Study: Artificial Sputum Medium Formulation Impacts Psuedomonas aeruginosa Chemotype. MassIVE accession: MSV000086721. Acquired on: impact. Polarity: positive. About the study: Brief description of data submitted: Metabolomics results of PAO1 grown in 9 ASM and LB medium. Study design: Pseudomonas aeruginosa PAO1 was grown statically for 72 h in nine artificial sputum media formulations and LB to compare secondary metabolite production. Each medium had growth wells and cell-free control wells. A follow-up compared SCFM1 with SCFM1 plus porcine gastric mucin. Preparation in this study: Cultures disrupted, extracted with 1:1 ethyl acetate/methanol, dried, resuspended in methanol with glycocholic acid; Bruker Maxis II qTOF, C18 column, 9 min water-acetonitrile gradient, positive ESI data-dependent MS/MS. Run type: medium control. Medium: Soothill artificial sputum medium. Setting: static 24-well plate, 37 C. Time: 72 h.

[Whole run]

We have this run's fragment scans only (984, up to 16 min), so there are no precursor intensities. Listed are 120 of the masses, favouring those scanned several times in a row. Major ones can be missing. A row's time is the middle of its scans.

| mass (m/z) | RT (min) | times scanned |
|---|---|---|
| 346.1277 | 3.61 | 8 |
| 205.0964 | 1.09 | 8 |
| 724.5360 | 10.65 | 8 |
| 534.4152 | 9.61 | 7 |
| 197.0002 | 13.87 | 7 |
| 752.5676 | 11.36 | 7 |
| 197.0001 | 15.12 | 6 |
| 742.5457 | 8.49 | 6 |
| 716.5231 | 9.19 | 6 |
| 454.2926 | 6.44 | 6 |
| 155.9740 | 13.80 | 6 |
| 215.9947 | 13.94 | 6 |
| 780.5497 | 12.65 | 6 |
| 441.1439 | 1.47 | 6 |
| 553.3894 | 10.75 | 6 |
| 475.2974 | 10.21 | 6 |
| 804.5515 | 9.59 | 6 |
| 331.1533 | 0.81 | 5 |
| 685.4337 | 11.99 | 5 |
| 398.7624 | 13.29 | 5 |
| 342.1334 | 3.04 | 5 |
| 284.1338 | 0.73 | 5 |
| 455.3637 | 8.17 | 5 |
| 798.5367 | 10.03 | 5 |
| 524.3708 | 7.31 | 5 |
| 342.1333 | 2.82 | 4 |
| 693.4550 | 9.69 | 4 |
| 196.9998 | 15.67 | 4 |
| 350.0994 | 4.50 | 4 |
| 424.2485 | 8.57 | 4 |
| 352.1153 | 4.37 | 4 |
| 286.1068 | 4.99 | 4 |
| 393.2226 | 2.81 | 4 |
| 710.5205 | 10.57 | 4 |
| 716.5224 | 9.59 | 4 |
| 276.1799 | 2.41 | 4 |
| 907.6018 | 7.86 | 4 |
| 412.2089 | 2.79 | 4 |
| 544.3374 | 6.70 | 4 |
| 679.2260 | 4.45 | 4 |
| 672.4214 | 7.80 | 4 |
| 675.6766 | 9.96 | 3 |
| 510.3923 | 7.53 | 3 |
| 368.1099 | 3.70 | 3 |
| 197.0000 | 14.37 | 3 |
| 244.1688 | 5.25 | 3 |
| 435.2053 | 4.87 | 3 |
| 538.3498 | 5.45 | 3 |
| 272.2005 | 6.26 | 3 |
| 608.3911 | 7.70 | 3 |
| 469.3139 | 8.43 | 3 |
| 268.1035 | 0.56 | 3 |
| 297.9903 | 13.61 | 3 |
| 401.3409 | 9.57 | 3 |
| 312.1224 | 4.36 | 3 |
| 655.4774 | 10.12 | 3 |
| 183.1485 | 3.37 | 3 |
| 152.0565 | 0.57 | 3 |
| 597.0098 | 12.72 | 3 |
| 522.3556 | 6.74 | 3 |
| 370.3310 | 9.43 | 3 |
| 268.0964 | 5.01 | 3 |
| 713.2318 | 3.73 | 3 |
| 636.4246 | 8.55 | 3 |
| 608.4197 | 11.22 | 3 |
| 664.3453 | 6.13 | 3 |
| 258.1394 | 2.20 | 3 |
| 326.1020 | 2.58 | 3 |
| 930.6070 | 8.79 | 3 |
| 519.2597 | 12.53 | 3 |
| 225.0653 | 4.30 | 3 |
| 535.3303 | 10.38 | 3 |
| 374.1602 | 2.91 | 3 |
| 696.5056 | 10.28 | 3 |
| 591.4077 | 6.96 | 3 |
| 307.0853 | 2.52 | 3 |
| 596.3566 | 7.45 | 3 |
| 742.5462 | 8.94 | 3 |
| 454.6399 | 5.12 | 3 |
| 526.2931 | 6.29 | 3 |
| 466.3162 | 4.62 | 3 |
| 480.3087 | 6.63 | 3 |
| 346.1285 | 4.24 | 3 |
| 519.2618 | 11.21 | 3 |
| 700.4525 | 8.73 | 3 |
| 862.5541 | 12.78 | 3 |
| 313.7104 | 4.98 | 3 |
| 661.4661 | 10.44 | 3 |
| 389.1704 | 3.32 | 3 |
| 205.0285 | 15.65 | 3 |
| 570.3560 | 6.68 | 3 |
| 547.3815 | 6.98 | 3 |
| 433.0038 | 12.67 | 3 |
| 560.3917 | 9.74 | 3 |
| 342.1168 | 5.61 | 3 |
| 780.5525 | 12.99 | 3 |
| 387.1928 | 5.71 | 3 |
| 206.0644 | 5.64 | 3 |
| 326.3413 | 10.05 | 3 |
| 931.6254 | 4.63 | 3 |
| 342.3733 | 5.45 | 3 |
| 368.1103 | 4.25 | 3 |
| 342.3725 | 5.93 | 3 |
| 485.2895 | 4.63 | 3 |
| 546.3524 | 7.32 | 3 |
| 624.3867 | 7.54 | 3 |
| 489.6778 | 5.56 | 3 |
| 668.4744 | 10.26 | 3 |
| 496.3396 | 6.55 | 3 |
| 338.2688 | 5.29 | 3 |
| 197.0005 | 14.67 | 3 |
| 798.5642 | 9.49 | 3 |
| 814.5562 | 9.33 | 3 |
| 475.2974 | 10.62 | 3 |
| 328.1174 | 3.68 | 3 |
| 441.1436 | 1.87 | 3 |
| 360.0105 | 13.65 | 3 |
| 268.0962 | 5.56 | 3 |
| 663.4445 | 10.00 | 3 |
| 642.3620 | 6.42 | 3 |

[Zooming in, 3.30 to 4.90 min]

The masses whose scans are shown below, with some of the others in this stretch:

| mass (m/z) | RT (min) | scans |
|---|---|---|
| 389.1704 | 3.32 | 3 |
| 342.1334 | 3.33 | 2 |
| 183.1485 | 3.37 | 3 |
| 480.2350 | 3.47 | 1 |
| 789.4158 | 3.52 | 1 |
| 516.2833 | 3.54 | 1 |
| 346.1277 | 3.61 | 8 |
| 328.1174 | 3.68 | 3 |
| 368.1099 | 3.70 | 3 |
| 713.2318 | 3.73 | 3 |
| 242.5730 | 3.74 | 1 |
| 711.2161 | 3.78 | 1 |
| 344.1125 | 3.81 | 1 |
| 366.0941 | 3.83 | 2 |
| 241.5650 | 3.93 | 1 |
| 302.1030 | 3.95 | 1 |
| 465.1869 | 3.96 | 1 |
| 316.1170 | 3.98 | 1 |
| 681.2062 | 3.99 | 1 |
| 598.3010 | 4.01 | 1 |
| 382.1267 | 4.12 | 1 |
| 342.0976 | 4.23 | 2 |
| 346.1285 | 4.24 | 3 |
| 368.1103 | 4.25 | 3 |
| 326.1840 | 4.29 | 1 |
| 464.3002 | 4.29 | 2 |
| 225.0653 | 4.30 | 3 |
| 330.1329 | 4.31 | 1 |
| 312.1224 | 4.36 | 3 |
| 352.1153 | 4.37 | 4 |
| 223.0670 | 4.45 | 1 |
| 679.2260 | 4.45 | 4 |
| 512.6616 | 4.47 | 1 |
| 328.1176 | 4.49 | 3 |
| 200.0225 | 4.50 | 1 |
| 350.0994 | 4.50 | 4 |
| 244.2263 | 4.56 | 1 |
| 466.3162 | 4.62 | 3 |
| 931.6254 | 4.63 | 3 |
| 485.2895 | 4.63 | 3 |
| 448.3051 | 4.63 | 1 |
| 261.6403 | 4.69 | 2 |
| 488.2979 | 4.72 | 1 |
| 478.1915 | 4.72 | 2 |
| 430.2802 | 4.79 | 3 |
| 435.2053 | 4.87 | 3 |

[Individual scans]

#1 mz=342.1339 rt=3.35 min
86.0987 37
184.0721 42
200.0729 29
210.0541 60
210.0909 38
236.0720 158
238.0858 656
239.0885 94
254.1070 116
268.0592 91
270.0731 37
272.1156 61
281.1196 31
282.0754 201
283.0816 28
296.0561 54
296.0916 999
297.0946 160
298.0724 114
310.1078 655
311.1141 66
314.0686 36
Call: The ion is C19H20NO5+. Estimated probability 0.98.
Peaks:
  210.0541 = C13H8NO2+
  236.0720 = C15H10NO2+
  238.0858 = C15H12NO2+
  268.0592 = C15H10NO4+ (C4H10O lost)
  282.0754 = C16H12NO4+ (C3H8O lost)
  296.0916 = C17H14NO4+ (C2H6O lost)
  298.0724 = C16H12NO5+ (C3H8 lost)
  310.1078 = C18H16NO4+ (CH4O lost)

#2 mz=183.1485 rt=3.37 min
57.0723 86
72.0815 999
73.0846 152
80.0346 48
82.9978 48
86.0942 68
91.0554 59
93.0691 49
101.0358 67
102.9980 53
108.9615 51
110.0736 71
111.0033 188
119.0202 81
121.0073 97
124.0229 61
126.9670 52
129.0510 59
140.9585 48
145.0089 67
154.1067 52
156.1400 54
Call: Likely formula C10H18N2O ([M+H]+, ion C10H19N2O+). Estimated probability 0.92.
Peaks:
  72.0815 = C4H10N+
  93.0691 = C7H9+ (C3H10N2O lost)

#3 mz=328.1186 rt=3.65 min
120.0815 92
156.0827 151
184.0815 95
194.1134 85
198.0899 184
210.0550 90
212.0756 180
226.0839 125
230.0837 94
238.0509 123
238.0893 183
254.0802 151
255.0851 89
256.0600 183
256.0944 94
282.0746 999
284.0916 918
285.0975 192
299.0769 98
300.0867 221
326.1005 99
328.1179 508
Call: The ion is C18H18NO5+. Estimated probability 0.94.
Peaks:
  120.0815 = C8H10N+
  210.0550 = C13H8NO2+
  226.0839 = C11H14O5+•
  238.0509 = C14H8NO3+ (C4H10O2 lost)
  254.0802 = C15H12NO3+ (C3H6O2 lost)
  256.0600 = C14H10NO4+ (C4H8O lost)
  282.0746 = C16H12NO4+ (C2H6O lost)
  284.0916 = C16H14NO4+ (C2H4O lost)
  300.0867 = C16H14NO5+ (C2H4 lost)
  328.1179 = C18H18NO5+ precursor

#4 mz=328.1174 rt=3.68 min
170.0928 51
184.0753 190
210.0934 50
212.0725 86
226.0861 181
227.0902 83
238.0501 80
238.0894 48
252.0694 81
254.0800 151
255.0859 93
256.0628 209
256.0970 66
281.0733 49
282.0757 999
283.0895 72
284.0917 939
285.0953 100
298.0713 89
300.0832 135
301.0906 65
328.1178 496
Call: The ion is C18H18NO5+. Estimated probability 0.94.
Peaks:
  226.0861 = C14H12NO2+
  238.0501 = C14H8NO3+ (C4H10O2 lost)
  254.0800 = C15H12NO3+ (C3H6O2 lost)
  256.0970 = C15H14NO3+ (C3H4O2 lost)
  282.0757 = C16H12NO4+ (C2H6O lost)
  284.0917 = C16H14NO4+ (C2H4O lost)
  298.0713 = C16H12NO5+ (C2H6 lost)
  328.1178 = C18H18NO5+ precursor

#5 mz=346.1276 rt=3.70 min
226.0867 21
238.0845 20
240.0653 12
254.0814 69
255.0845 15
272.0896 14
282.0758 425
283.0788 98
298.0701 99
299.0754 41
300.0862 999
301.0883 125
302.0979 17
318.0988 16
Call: Likely formula C18H19NO6 ([M+H]+, ion C18H20NO6+). Estimated probability 0.86.
Peaks:
  254.0814 = C15H12NO3+ (C3H8O3 lost)
  282.0758 = C16H12NO4+
  298.0701 = C16H12NO5+
  300.0862 = C16H14NO5+ (C2H6O lost)

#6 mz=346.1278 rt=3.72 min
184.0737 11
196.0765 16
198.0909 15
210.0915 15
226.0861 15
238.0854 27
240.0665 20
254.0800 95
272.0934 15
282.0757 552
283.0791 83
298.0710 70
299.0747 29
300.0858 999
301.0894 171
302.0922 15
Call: Likely formula C18H19NO6 ([M+H]+, ion C18H20NO6+). Estimated probability 0.86.
Peaks:
  254.0800 = C15H12NO3+ (C3H8O3 lost)
  282.0757 = C16H12NO4+
  298.0710 = C16H12NO5+
  300.0858 = C16H14NO5+ (C2H6O lost)

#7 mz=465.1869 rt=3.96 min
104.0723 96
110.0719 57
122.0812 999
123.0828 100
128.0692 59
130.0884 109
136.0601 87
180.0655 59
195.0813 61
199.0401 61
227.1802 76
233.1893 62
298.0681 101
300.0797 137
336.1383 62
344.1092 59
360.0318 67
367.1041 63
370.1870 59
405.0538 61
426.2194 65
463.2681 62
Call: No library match. Tentative formulas, best first: C22H29N2O9+ 0.20. By mass alone: 122.0812 C4H12NO3+.

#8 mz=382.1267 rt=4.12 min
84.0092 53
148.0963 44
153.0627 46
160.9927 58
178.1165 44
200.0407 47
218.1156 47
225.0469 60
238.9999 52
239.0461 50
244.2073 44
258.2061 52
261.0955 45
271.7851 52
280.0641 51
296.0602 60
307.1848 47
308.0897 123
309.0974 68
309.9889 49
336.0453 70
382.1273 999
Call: Tentative composition C19H21NNaO6+. Another ion of the same compound would help confirm this.

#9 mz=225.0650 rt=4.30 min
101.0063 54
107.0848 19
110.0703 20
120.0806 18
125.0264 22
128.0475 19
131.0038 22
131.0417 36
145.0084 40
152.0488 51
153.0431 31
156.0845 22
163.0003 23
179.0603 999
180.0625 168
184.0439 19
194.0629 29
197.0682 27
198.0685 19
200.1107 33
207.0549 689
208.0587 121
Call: C13H8N2O2, seen as [M+H]+. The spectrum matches phenazine-1-carboxylic acid, c1(C(=O)O)cccc2nc3ccccc3nc12 (MSI level 2).
Peaks:
  152.0488 = C11H6N+ (C2H3NO2 lost)
  179.0603 = C12H7N2+ (CH2O2 lost)
  207.0549 = C13H7N2O+ (H2O lost)

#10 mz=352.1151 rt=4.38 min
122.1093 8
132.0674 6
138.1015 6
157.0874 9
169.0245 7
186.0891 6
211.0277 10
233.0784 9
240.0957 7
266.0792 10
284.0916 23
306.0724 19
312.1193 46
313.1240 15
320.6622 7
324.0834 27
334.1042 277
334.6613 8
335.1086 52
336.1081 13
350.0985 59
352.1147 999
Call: The ion is C18H19NNaO5+. Estimated probability 0.96.
Peaks:
  284.0916 = C16H14NO4+ (C2H5NaO lost)
  306.0724 = C16H13NNaO4+ (C2H6O lost)
  324.0834 = C16H15NNaO5+ (C2H4 lost)
  334.1042 = C18H17NNaO4+ (H2O lost)
  352.1147 = C18H19NNaO5+ precursor

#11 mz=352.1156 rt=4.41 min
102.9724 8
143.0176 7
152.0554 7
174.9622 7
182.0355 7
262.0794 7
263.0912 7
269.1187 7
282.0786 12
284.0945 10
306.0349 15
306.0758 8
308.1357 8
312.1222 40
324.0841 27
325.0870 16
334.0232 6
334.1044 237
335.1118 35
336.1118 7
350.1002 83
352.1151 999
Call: The ion is C18H19NNaO5+. Estimated probability 0.96.
Peaks:
  324.0841 = C16H15NNaO5+ (C2H4 lost)
  334.1044 = C18H17NNaO4+ (H2O lost)
  335.1118 = C18H18NNaO4+•
  352.1151 = C18H19NNaO5+ precursor

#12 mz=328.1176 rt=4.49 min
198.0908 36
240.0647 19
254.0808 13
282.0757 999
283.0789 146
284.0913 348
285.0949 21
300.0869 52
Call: Likely formula C18H17NO5 ([M+H]+, ion C18H18NO5+). Estimated probability 0.73.
Peaks:
  282.0757 = C16H12NO4+ (C2H6O lost)
  284.0913 = C16H14NO4+ (C2H4O lost)
  300.0869 = C16H14NO5+ (C2H4 lost)

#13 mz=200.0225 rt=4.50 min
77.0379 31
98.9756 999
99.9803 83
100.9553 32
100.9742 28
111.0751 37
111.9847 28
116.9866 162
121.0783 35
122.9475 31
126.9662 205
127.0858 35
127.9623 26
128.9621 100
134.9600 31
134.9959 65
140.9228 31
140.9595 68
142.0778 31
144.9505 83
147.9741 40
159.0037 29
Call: Reads as inorganic or metal-containing ion. Estimated probability 0.80.

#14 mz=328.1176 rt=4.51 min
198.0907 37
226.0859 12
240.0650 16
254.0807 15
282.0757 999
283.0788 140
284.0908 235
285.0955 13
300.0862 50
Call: Likely formula C18H17NO5 ([M+H]+, ion C18H18NO5+). Estimated probability 0.73.
Peaks:
  282.0757 = C16H12NO4+ (C2H6O lost)
  284.0908 = C16H14NO4+ (C2H4O lost)
  300.0862 = C16H14NO5+ (C2H4 lost)

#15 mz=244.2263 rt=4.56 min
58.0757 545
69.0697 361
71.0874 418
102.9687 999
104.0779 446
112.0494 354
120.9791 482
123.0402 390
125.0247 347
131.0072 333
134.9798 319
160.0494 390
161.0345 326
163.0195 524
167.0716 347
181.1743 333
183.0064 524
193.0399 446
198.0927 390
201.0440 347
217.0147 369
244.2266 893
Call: Tentative composition C14H30NO2+. Some main peaks are unassigned, so the spectrum may be mixed.

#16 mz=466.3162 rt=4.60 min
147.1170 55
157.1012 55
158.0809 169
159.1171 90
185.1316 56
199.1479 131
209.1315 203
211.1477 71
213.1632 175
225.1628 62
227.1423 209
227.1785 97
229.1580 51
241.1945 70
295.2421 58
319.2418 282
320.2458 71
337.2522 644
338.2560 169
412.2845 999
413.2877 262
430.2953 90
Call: [M+H]+ of glycocholic acid (C26H43NO6); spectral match. CC(CCC(O)=NCC(=O)O)C1CCC2C3C(O)CC4CC(O)CCC4(C)C3CC(O)C12C. Belongs to Lipids and lipid-like molecules > Steroids and steroid derivatives.
Peaks:
  147.1170 = C11H15+
  157.1012 = C12H13+
  158.0809 = C7H12NO3+ (piece *C(C)CCC(O)=NCC(=O)O)
  159.1171 = C12H15+
  185.1316 = C14H17+
  199.1479 = C15H19+
  209.1315 = C16H17+
  211.1477 = C16H19+
  213.1632 = C16H21+
  225.1628 = C17H21+
  227.1423 = C16H19O+
  227.1785 = C17H23+
  241.1945 = C18H25+
  319.2418 = C24H31+
  337.2522 = C24H33O+
  412.2845 = C26H38NO3+ (3 H2O lost)
  430.2953 = C26H40NO4+ (2 H2O lost)

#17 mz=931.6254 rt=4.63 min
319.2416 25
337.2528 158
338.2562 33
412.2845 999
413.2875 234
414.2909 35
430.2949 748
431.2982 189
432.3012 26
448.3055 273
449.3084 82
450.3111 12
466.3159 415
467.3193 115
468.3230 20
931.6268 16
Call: Elutes with scan 16, and together they fit one molecule, C26H43NO6, as [M+H]+ there and [2M+H]+ here. So this ion is probably C52H87N2O12+.
Peaks:
  337.2528 = C24H33O+
  412.2845 = C26H38NO3+
  430.2949 = C26H40NO4+
  448.3055 = C26H42NO5+
  466.3159 = C26H44NO6+
  931.6268 = C52H87N2O12+ precursor

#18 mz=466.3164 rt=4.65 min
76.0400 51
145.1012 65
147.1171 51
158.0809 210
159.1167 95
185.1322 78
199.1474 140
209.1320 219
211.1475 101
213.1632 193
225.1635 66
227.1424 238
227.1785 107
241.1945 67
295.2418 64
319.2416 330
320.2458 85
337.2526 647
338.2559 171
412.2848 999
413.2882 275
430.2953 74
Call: Level 2: glycocholic acid | C26H43NO6 | [M+H]+ | CC(CCC(O)=NCC(=O)O)C1CCC2C3C(O)CC4CC(O)CCC4(C)C3CC(O)C12C.
Peaks:
  76.0400 = C2H6NO2+
  145.1012 = C11H13+
  147.1171 = C11H15+
  158.0809 = C7H12NO3+ (piece *C(C)CCC(O)=NCC(=O)O)
  159.1167 = C12H15+
  185.1322 = C14H17+
  199.1474 = C15H19+
  209.1320 = C16H17+
  211.1475 = C16H19+
  213.1632 = C16H21+
  225.1635 = C17H21+
  227.1424 = C16H19O+
  227.1785 = C17H23+
  241.1945 = C18H25+
  319.2416 = C24H31+
  337.2526 = C24H33O+
  412.2848 = C26H38NO3+ (3 H2O lost)
  430.2953 = C26H40NO4+ (2 H2O lost)

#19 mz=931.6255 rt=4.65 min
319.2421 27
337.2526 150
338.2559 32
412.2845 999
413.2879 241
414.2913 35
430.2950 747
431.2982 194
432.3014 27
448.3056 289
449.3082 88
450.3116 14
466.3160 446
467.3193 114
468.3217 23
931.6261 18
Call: Comes out with scan 16, and together they fit one molecule, C26H43NO6, as [M+H]+ there and [2M+H]+ here. That would make the ion C52H87N2O12+.
Peaks:
  337.2526 = C24H33O+
  412.2845 = C26H38NO3+
  430.2950 = C26H40NO4+
  448.3056 = C26H42NO5+
  466.3160 = C26H44NO6+
  931.6261 = C52H87N2O12+ precursor

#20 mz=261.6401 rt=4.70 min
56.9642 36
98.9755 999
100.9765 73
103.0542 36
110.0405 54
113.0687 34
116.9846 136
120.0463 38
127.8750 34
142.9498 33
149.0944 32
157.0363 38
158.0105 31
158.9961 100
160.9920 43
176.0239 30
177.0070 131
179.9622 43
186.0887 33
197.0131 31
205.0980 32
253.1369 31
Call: Reads as inorganic or metal-containing ion. Estimated probability 0.80.

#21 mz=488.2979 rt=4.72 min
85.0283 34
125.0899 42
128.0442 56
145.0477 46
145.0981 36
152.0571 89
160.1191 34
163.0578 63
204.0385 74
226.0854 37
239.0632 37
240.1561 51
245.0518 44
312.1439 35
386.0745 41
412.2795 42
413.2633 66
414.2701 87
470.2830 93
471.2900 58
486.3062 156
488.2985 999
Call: Tentative composition C26H43NNaO6+.

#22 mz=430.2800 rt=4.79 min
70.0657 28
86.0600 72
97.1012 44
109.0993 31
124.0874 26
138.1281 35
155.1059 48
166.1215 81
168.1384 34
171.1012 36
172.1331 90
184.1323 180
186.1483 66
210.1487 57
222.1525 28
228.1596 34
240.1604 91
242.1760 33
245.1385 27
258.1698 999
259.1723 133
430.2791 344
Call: Tentative composition C23H36N5O3+. A better scan would help confirm this. Estimated probability 0.58.
Peaks:
  86.0600 = C4H8NO+
  97.1012 = C7H13+
  155.1059 = C9H15O2+
  172.1331 = C9H18NO2+
  184.1323 = C10H18NO2+
  186.1483 = C10H20NO2+
  210.1487 = C12H20NO2+
  240.1604 = C13H22NO3+
  258.1698 = C14H20N5+
  430.2791 = C23H36N5O3+ precursor

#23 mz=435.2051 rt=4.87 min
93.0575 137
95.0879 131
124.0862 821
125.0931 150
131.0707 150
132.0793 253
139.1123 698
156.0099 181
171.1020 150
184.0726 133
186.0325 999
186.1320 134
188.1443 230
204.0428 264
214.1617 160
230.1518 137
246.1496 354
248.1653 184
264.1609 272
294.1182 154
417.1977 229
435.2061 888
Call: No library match. Tentative formulas, best first: C21H31N4O4S+ 0.19. By mass alone: 171.1020 C9H15O3+, 139.1123 C9H15O+, 131.0707 C6H11O3+, 124.0862 C6H10N3+.

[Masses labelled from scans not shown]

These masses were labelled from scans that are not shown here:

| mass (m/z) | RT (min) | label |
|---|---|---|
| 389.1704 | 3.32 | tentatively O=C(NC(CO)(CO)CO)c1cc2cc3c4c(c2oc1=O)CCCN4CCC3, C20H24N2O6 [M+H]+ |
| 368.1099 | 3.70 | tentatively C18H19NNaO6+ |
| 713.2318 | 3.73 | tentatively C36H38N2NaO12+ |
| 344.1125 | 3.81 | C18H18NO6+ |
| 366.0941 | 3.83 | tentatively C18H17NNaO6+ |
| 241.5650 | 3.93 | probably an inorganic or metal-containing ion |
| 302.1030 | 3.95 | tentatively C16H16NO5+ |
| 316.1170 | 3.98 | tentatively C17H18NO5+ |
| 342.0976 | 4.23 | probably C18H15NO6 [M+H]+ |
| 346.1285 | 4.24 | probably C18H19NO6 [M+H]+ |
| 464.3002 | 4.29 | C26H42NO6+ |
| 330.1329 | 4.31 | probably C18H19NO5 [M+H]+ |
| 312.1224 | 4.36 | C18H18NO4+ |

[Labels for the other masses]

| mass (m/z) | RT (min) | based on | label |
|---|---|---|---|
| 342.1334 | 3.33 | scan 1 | C19H20NO5+ |
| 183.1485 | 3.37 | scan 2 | probably C10H18N2O [M+H]+ |
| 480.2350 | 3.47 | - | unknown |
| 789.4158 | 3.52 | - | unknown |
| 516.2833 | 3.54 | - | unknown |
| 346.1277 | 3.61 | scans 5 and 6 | probably C18H19NO6 [M+H]+ |
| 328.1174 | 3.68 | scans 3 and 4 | C18H18NO5+ |
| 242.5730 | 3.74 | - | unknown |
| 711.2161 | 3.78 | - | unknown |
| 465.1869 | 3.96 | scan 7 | unknown |
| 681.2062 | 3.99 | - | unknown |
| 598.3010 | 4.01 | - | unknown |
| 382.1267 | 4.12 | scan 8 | tentatively C19H21NNaO6+ |
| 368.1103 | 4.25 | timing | probably [M+Na]+ of the molecule that gives 346.1285 (C18H19NO6) |
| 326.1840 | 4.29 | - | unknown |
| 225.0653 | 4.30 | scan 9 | putatively phenazine-1-carboxylic acid, C13H8N2O2 [M+H]+ |
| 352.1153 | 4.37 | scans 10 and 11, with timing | probably [M+Na]+ of the molecule that gives 330.1329 (C18H19NO5) |
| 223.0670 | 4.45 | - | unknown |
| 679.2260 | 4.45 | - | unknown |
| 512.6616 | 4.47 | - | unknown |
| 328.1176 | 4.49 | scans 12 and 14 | probably C18H17NO5 [M+H]+ |
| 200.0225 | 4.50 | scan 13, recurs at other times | probably an inorganic or metal-containing ion (perhaps background, or a peak's tail) |
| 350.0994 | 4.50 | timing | probably [M+Na]+ of the molecule that gives 328.1176 (C18H17NO5) |
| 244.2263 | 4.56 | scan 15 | tentatively C14H30NO2+ (the spectrum may be mixed) |
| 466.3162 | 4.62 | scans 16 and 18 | putatively glycocholic acid, C26H43NO6 [M+H]+ |
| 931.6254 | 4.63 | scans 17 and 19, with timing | probably [2M+H]+ of the molecule that gives 466.3162 (putatively glycocholic acid) |
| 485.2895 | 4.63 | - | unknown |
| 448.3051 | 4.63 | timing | probably [M+H-H2O]+ of the molecule that gives 466.3162 (putatively glycocholic acid) |
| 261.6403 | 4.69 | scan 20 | probably an inorganic or metal-containing ion |
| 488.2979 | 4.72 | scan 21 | tentatively C26H43NNaO6+ |
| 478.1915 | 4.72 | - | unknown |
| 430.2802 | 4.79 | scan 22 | tentatively C23H36N5O3+ |
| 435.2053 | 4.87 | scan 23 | unknown |

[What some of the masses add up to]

- At 4.24 min, 2 masses probably come from one molecule, C18H19NO6: 346.1285 [M+H]+ and 368.1103 [M+Na]+.
- At 4.31 min, 2 masses probably come from one molecule, C18H19NO5: 330.1329 [M+H]+ and 352.1153 [M+Na]+.
- At 4.49 min, 2 masses probably come from one molecule, C18H17NO5: 328.1176 [M+H]+ and 350.0994 [M+Na]+.
- At 4.62 min, 3 masses probably come from one molecule, putatively glycocholic acid (C26H43NO6): 466.3162 [M+H]+, 448.3051 [M+H-H2O]+ and 931.6254 [2M+H]+.